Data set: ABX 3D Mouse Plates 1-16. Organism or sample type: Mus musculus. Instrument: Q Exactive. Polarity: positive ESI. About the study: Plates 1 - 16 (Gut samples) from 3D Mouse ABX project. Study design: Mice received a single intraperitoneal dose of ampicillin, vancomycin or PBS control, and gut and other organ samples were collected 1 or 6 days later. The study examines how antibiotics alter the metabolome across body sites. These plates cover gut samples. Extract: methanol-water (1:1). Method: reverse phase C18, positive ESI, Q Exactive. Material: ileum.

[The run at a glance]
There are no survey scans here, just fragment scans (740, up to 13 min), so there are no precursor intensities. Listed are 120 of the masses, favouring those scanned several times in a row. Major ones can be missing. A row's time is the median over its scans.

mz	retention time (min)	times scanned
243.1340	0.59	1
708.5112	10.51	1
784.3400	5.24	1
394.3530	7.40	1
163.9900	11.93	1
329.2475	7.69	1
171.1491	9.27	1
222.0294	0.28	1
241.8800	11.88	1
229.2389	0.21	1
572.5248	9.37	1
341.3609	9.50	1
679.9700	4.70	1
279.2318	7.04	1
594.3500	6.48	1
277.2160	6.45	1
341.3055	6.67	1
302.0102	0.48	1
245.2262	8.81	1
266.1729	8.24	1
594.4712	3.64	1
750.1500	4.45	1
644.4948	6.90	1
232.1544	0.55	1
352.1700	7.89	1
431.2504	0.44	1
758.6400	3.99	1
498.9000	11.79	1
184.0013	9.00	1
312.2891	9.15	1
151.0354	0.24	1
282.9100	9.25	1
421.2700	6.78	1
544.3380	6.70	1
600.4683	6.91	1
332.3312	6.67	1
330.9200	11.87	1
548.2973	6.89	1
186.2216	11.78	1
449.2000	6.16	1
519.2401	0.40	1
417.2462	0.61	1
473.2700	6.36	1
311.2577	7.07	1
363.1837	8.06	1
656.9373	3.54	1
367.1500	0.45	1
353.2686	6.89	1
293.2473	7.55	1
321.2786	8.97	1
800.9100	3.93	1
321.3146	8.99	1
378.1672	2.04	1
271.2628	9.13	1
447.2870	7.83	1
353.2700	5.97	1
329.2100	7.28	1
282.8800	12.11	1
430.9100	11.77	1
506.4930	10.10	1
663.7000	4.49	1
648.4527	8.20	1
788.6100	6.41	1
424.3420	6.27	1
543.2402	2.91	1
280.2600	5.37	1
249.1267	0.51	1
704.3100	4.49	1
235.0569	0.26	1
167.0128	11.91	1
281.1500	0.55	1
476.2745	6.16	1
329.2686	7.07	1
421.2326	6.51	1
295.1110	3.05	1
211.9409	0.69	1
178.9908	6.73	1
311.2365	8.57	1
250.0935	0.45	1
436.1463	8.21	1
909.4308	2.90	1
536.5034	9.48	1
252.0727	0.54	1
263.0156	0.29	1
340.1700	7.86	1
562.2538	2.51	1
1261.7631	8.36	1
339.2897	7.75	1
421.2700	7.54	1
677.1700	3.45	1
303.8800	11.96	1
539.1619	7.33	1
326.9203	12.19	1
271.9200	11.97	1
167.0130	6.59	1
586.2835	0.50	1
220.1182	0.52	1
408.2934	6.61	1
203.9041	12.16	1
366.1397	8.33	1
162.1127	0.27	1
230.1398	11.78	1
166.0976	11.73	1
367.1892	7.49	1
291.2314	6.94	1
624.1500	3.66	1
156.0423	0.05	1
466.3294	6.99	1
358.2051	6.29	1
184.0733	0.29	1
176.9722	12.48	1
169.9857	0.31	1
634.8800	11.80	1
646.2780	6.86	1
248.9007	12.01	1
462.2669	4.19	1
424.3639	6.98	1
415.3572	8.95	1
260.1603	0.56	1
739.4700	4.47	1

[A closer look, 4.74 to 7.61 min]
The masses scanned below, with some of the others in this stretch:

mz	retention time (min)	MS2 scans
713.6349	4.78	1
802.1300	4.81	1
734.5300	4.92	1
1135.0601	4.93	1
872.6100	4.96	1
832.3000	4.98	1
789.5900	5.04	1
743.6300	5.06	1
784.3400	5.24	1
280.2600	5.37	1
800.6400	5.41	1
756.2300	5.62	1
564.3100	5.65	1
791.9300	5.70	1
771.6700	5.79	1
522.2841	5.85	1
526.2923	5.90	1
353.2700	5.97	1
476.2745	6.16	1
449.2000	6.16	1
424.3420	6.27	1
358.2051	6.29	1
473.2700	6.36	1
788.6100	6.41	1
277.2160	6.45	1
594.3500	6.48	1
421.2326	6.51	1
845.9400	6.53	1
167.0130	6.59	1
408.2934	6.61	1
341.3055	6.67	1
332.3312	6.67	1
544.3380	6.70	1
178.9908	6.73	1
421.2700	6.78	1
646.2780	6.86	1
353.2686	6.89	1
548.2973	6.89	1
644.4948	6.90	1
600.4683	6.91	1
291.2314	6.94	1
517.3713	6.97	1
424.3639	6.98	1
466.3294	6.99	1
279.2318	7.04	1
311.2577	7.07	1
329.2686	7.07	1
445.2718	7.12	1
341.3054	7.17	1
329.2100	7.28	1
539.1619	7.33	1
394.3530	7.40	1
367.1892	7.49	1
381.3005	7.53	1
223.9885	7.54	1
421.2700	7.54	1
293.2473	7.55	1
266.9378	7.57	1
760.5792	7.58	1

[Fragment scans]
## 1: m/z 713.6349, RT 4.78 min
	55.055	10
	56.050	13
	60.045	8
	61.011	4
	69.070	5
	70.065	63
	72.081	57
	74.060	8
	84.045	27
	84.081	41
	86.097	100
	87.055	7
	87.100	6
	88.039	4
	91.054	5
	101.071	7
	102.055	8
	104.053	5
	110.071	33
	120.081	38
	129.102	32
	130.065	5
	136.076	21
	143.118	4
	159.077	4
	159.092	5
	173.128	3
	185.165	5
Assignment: Fragments with one fitting formula: 159.092 C10H11N2+, 136.076 C8H10NO+, 129.102 C6H13N2O+, 120.081 C8H10N+, 110.071 C5H8N3+, 102.055 C4H8NO2+, 101.071 C4H9N2O+, 87.055 C3H7N2O+, 86.097 C5H12N+, 84.081 C5H10N+, 84.045 C4H6NO+, 74.060 C3H8NO+, 72.081 C4H10N+, 70.065 C4H8N+, 69.070 C5H9+, 60.045 C2H6NO+, 56.050 C3H6N+, 55.055 C4H7+. Ranked ion formulas (unconfirmed): C49H81N2O+, score 0.16.

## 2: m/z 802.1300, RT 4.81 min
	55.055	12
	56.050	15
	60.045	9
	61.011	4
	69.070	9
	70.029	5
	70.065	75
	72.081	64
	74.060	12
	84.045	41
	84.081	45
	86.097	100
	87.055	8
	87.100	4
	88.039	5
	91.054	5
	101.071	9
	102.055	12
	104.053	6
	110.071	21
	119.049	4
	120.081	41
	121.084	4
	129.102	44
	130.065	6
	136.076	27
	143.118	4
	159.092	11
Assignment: Fragments with one fitting formula: 159.092 C10H11N2+, 136.076 C8H10NO+, 130.065 C9H8N+, 129.102 C6H13N2O+, 120.081 C8H10N+, 110.071 C5H8N3+, 102.055 C4H8NO2+, 101.071 C4H9N2O+, 91.054 C7H7+, 87.055 C3H7N2O+, 86.097 C5H12N+, 84.081 C5H10N+, 84.045 C4H6NO+, 74.060 C3H8NO+, 72.081 C4H10N+, 70.065 C4H8N+, 69.070 C5H9+, 60.045 C2H6NO+, 56.050 C3H6N+, 55.055 C4H7+.

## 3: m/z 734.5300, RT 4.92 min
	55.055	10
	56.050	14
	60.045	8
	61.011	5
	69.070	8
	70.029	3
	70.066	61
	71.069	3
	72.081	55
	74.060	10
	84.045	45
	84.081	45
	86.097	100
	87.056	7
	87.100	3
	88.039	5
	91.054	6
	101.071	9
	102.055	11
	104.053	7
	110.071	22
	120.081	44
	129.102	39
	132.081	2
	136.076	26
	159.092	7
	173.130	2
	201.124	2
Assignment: Fragments with one fitting formula: 159.092 C10H11N2+, 136.076 C8H10NO+, 129.102 C6H13N2O+, 120.081 C8H10N+, 110.071 C5H8N3+, 102.055 C4H8NO2+, 101.071 C4H9N2O+, 91.054 C7H7+, 88.039 C3H6NO2+, 87.056 C3H7N2O+, 86.097 C5H12N+, 84.081 C5H10N+, 84.045 C4H6NO+, 74.060 C3H8NO+, 72.081 C4H10N+, 70.066 C4H8N+, 69.070 C5H9+, 60.045 C2H6NO+, 56.050 C3H6N+, 55.055 C4H7+. Ranked ion formulas (unconfirmed): C41H72N3O8+, score 0.13.

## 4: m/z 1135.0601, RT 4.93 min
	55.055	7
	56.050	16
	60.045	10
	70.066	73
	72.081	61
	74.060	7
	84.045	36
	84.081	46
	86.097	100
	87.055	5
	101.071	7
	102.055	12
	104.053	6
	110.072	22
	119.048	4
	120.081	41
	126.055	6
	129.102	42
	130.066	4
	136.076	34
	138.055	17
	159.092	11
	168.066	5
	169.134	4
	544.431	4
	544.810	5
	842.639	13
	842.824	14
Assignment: Fragments with one fitting formula: 159.092 C10H11N2+, 138.055 C7H8NO2+, 136.076 C8H10NO+, 129.102 C6H13N2O+, 126.055 C6H8NO2+, 120.081 C8H10N+, 110.072 C5H8N3+, 102.055 C4H8NO2+, 101.071 C4H9N2O+, 86.097 C5H12N+, 84.081 C5H10N+, 84.045 C4H6NO+, 74.060 C3H8NO+, 72.081 C4H10N+, 70.066 C4H8N+, 60.045 C2H6NO+, 56.050 C3H6N+, 55.055 C4H7+.

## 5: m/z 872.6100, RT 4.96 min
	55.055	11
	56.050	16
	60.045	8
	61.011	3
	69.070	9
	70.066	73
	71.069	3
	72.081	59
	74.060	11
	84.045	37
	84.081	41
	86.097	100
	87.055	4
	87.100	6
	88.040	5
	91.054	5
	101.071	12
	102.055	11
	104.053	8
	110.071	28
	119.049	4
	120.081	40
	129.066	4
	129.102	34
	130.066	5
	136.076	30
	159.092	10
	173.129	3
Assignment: Fragments with one fitting formula: 159.092 C10H11N2+, 136.076 C8H10NO+, 129.102 C6H13N2O+, 120.081 C8H10N+, 110.071 C5H8N3+, 102.055 C4H8NO2+, 101.071 C4H9N2O+, 91.054 C7H7+, 86.097 C5H12N+, 84.081 C5H10N+, 84.045 C4H6NO+, 74.060 C3H8NO+, 72.081 C4H10N+, 70.066 C4H8N+, 69.070 C5H9+, 60.045 C2H6NO+, 56.050 C3H6N+, 55.055 C4H7+.

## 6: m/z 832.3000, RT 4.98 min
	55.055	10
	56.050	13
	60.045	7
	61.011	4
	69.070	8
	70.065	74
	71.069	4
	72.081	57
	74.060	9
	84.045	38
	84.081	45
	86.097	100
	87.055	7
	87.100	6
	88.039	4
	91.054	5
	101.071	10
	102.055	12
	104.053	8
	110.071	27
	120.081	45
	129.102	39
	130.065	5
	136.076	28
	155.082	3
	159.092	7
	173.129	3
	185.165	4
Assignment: Ion formula probably C37H50N7O11S2+.
Peak assignments: 159.092: C10H11N2+; 136.076: C8H10NO+; 130.065: C9H8N+; 129.102: C6H13N2O+; 120.081: C8H10N+; 110.071: C5H8N3+; 104.053: C4H10NS+; 102.055: C4H8NO2+; 101.071: C4H9N2O+; 91.054: C7H7+; 87.055: C3H7N2O+; 86.097: C5H12N+; 84.081: C5H10N+; 84.045: C4H6NO+; 74.060: C3H8NO+; 72.081: C4H10N+; 70.065: C4H8N+; 69.070: C5H9+; 61.011: C2H5S+; 60.045: C2H6NO+; 56.050: C3H6N+; 55.055: C4H7+

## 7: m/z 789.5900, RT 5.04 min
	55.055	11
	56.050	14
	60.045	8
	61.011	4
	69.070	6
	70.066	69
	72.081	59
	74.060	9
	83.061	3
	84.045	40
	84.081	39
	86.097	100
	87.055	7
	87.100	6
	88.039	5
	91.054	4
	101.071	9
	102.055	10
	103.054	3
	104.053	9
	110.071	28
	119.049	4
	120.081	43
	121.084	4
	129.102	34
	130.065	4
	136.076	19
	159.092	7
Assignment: Fragments with one fitting formula: 159.092 C10H11N2+, 136.076 C8H10NO+, 129.102 C6H13N2O+, 120.081 C8H10N+, 110.071 C5H8N3+, 102.055 C4H8NO2+, 101.071 C4H9N2O+, 88.039 C3H6NO2+, 87.055 C3H7N2O+, 86.097 C5H12N+, 84.081 C5H10N+, 84.045 C4H6NO+, 74.060 C3H8NO+, 72.081 C4H10N+, 70.066 C4H8N+, 69.070 C5H9+, 60.045 C2H6NO+, 56.050 C3H6N+, 55.055 C4H7+.

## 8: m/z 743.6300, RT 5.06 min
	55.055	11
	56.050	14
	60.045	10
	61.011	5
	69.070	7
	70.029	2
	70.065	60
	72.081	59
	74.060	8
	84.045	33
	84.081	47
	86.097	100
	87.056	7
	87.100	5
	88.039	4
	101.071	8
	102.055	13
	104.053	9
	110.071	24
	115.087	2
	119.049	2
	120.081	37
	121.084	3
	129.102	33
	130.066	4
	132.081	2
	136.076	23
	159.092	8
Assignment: Fragments with one fitting formula: 159.092 C10H11N2+, 136.076 C8H10NO+, 129.102 C6H13N2O+, 120.081 C8H10N+, 110.071 C5H8N3+, 102.055 C4H8NO2+, 101.071 C4H9N2O+, 87.056 C3H7N2O+, 86.097 C5H12N+, 84.081 C5H10N+, 84.045 C4H6NO+, 74.060 C3H8NO+, 72.081 C4H10N+, 70.065 C4H8N+, 69.070 C5H9+, 60.045 C2H6NO+, 56.050 C3H6N+, 55.055 C4H7+. Ranked ion formulas (unconfirmed): C46H83N2O5+, score 0.30.

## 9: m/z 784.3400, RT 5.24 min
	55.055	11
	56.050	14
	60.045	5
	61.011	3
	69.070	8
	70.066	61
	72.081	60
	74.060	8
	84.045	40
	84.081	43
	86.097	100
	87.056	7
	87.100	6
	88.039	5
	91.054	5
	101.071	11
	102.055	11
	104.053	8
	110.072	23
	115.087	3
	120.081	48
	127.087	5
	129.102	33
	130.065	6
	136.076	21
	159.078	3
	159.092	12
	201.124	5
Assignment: Fragments with one fitting formula: 159.092 C10H11N2+, 136.076 C8H10NO+, 130.065 C9H8N+, 129.102 C6H13N2O+, 120.081 C8H10N+, 110.072 C5H8N3+, 102.055 C4H8NO2+, 101.071 C4H9N2O+, 91.054 C7H7+, 87.056 C3H7N2O+, 86.097 C5H12N+, 84.081 C5H10N+, 84.045 C4H6NO+, 74.060 C3H8NO+, 72.081 C4H10N+, 70.066 C4H8N+, 69.070 C5H9+, 60.045 C2H6NO+, 56.050 C3H6N+, 55.055 C4H7+.

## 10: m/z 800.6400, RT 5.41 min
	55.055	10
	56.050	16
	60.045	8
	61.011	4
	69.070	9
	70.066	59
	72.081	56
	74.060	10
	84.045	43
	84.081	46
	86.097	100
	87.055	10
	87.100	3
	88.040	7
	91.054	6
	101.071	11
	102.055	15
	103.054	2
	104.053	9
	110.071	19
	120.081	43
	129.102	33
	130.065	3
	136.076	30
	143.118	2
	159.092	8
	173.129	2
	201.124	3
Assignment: Fragments with one fitting formula: 159.092 C10H11N2+, 136.076 C8H10NO+, 129.102 C6H13N2O+, 120.081 C8H10N+, 110.071 C5H8N3+, 102.055 C4H8NO2+, 101.071 C4H9N2O+, 91.054 C7H7+, 88.040 C3H6NO2+, 87.055 C3H7N2O+, 86.097 C5H12N+, 84.081 C5H10N+, 84.045 C4H6NO+, 74.060 C3H8NO+, 72.081 C4H10N+, 70.066 C4H8N+, 69.070 C5H9+, 60.045 C2H6NO+, 56.050 C3H6N+, 55.055 C4H7+.

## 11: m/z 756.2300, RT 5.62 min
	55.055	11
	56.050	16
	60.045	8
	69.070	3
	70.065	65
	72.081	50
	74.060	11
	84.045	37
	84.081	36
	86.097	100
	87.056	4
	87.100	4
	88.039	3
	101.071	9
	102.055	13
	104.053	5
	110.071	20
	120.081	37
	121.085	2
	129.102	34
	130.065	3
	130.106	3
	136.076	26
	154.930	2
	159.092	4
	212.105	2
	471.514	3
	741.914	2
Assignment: Fragments with one fitting formula: 136.076 C8H10NO+, 129.102 C6H13N2O+, 120.081 C8H10N+, 110.071 C5H8N3+, 102.055 C4H8NO2+, 101.071 C4H9N2O+, 86.097 C5H12N+, 84.081 C5H10N+, 84.045 C4H6NO+, 74.060 C3H8NO+, 72.081 C4H10N+, 70.065 C4H8N+, 60.045 C2H6NO+, 56.050 C3H6N+, 55.055 C4H7+. Ranked ion formulas (unconfirmed): C28H42N3O21+, score 0.21.

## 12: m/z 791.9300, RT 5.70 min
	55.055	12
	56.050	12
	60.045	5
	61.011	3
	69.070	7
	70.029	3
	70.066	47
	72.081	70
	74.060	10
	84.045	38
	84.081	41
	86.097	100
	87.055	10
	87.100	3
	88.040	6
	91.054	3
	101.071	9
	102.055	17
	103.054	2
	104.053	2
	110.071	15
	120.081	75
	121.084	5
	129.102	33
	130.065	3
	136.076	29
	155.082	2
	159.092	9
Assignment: Fragments with one fitting formula: 159.092 C10H11N2+, 136.076 C8H10NO+, 129.102 C6H13N2O+, 120.081 C8H10N+, 110.071 C5H8N3+, 102.055 C4H8NO2+, 101.071 C4H9N2O+, 88.040 C3H6NO2+, 87.055 C3H7N2O+, 86.097 C5H12N+, 84.081 C5H10N+, 84.045 C4H6NO+, 74.060 C3H8NO+, 72.081 C4H10N+, 70.066 C4H8N+, 69.070 C5H9+, 60.045 C2H6NO+, 56.050 C3H6N+, 55.055 C4H7+.

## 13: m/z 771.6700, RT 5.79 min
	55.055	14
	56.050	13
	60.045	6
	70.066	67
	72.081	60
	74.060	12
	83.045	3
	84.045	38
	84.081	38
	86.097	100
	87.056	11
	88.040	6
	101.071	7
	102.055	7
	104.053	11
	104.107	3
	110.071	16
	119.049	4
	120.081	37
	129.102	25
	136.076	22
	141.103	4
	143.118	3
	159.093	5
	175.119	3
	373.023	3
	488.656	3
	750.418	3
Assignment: Fragments with one fitting formula: 129.102 C6H13N2O+, 120.081 C8H10N+, 110.071 C5H8N3+, 102.055 C4H8NO2+, 101.071 C4H9N2O+, 88.040 C3H6NO2+, 87.056 C3H7N2O+, 86.097 C5H12N+, 84.081 C5H10N+, 84.045 C4H6NO+, 74.060 C3H8NO+, 72.081 C4H10N+, 70.066 C4H8N+, 60.045 C2H6NO+, 56.050 C3H6N+, 55.055 C4H7+.

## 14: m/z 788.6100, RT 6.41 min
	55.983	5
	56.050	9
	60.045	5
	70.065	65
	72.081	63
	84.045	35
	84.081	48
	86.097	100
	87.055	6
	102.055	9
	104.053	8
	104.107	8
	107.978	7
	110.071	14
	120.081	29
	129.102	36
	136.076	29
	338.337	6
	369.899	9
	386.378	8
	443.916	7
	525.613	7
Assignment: Fragments with one fitting formula: 136.076 C8H10NO+, 129.102 C6H13N2O+, 120.081 C8H10N+, 110.071 C5H8N3+, 104.107 C5H14NO+, 102.055 C4H8NO2+, 87.055 C3H7N2O+, 86.097 C5H12N+, 84.081 C5H10N+, 84.045 C4H6NO+, 72.081 C4H10N+, 70.065 C4H8N+, 60.045 C2H6NO+, 56.050 C3H6N+.

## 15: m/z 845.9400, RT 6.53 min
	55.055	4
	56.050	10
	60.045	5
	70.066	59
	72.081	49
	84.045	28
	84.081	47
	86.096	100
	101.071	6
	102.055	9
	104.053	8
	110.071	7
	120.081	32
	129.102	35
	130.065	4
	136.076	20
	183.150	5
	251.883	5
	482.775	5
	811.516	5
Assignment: Fragments with one fitting formula: 136.076 C8H10NO+, 129.102 C6H13N2O+, 120.081 C8H10N+, 110.071 C5H8N3+, 102.055 C4H8NO2+, 101.071 C4H9N2O+, 86.096 C5H12N+, 84.081 C5H10N+, 84.045 C4H6NO+, 72.081 C4H10N+, 70.066 C4H8N+, 60.045 C2H6NO+, 56.050 C3H6N+.

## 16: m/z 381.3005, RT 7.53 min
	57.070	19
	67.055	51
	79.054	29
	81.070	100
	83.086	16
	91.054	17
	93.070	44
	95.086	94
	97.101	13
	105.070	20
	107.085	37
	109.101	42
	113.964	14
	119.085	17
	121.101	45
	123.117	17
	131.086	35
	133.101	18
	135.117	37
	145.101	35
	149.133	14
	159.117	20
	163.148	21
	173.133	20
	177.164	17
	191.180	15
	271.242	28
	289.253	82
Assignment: Ion C23H41O4+, likely [M+H]+ of C23H40O4; structure open. Likely class: Glycerolipids.
Peak assignments: 289.253: C20H33O+ (C3H8O3 lost); 271.242: C20H31+; 191.180: C14H23+ (C9H18O4 lost); 177.164: C13H21+; 173.133: C13H17+; 163.148: C12H19+; 159.117: C12H15+; 149.133: C11H17+; 145.101: C11H13+; 135.117: C10H15+; 133.101: C10H13+; 131.086: C10H11+; 123.117: C9H15+; 121.101: C9H13+; 119.085: C9H11+; 109.101: C8H13+; 107.085: C8H11+; 105.070: C8H9+; 97.101: C7H13+; 95.086: C7H11+; 93.070: C7H9+; 91.054: C7H7+; 83.086: C6H11+; 81.070: C6H9+; 79.054: C6H7+; 67.055: C5H7+; 57.070: C4H9+

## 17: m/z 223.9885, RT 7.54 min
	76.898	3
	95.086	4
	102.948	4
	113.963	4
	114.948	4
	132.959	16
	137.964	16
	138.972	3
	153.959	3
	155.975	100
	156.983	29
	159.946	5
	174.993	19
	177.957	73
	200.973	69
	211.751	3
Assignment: Reads as inorganic or metal-containing ion.

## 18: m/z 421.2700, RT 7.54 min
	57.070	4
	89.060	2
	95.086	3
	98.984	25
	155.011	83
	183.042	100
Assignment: Ion formula probably C21H42O6P+.
Peak assignments: 183.042: C5H12O5P+; 155.011: C3H8O5P+; 98.984: H4O4P+

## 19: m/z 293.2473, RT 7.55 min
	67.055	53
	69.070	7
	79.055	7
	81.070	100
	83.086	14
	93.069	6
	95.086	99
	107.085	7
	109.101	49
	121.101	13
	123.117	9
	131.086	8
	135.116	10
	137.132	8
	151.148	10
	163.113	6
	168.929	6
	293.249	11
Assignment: Tentatively the lipid FA 18:3 methyl ester (C19H32O2, [M+H]+).
Peak assignments: 293.249: C19H33O2+ precursor; 151.148: C11H19+ (C8H14O2 lost); 137.132: C10H17+ (C9H16O2 lost); 135.116: C10H15+ (C9H18O2 lost); 131.086: C10H11+; 123.117: C9H15+ (C10H18O2 lost); 121.101: C9H13+ (C10H20O2 lost); 109.101: C8H13+ (C11H20O2 lost); 107.085: C8H11+ (C11H22O2 lost); 95.086: C7H11+ (C12H22O2 lost); 93.069: C7H9+; 83.086: C6H11+; 81.070: C6H9+; 79.055: C6H7+; 69.070: C5H9+; 67.055: C5H7+

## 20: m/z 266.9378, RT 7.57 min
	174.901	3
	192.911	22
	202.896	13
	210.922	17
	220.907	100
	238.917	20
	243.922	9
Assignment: Reads as inorganic or metal-containing ion.

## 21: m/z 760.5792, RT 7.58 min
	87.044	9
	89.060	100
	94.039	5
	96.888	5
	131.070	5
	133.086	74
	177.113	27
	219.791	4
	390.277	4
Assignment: Tentatively CCCCCCCCCCCCCCOCCOCCOCCOCCOCCOCCOCCOCCOCCOCCOCCOCCO or a related isomer (C38H78O13, [M+NH4]+). Likely class: Organooxygen compounds.
Peak assignments: 177.113: C8H17O4+; 133.086: C6H13O3+; 131.070: C6H11O3+; 89.060: C4H9O2+; 87.044: C4H7O2+

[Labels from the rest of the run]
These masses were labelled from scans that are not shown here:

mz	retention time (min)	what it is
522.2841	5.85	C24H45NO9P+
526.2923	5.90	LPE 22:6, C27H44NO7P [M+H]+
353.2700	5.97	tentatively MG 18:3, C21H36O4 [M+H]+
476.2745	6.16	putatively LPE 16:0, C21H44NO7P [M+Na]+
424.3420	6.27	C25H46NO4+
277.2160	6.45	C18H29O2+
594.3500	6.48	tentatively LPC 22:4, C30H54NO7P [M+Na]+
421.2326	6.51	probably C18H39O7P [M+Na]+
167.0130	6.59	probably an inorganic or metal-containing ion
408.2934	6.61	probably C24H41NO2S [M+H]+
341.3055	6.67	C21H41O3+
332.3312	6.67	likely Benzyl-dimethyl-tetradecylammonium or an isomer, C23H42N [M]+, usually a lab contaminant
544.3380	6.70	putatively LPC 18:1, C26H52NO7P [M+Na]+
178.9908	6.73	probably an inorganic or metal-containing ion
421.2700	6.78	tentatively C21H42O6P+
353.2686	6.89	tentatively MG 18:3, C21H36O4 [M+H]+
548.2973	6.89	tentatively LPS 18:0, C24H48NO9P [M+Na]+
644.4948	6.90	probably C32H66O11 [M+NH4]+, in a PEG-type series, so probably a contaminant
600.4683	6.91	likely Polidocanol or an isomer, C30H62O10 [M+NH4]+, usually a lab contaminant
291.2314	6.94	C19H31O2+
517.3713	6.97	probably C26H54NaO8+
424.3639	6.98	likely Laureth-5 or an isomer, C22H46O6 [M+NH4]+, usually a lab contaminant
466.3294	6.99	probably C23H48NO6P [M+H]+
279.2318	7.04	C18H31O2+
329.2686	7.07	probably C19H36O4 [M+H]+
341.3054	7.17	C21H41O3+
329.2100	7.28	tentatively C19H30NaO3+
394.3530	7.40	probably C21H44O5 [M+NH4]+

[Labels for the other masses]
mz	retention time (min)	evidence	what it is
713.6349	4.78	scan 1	unlabelled
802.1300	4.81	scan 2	unlabelled
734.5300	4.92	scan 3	unlabelled
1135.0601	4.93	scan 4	unlabelled
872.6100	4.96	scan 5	unlabelled
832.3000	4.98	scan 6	tentatively C37H50N7O11S2+
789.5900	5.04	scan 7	unlabelled
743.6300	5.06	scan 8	unlabelled
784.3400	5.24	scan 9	unlabelled
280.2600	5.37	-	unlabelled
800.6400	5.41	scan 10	unlabelled
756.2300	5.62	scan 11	unlabelled
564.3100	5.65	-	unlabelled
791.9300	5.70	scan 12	unlabelled
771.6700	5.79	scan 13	unlabelled
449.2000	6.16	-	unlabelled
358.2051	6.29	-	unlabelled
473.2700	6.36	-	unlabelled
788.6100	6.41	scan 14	unlabelled
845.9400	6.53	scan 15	unlabelled
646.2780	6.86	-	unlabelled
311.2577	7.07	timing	probably [M+H-H2O]+ of the molecule that gives 329.2686 (C19H36O4)
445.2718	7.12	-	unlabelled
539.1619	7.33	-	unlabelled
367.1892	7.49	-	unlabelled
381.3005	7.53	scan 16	probably C23H40O4 [M+H]+
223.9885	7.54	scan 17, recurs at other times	probably an inorganic or metal-containing ion (perhaps background, or a peak's tail)
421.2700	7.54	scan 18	tentatively C21H42O6P+
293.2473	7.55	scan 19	tentatively FA 18:3 methyl ester, C19H32O2 [M+H]+
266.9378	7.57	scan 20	probably an inorganic or metal-containing ion
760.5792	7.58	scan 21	tentatively CCCCCCCCCCCCCCOCCOCCOCCOCCOCCOCCOCCOCCOCCOCCOCCOCCO or an isomer, C38H78O13 [M+NH4]+, usually a lab contaminant

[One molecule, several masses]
- At 7.07 min, 2 masses probably come from one molecule, C19H36O4: 329.2686 [M+H]+ and 311.2577 [M+H-H2O]+.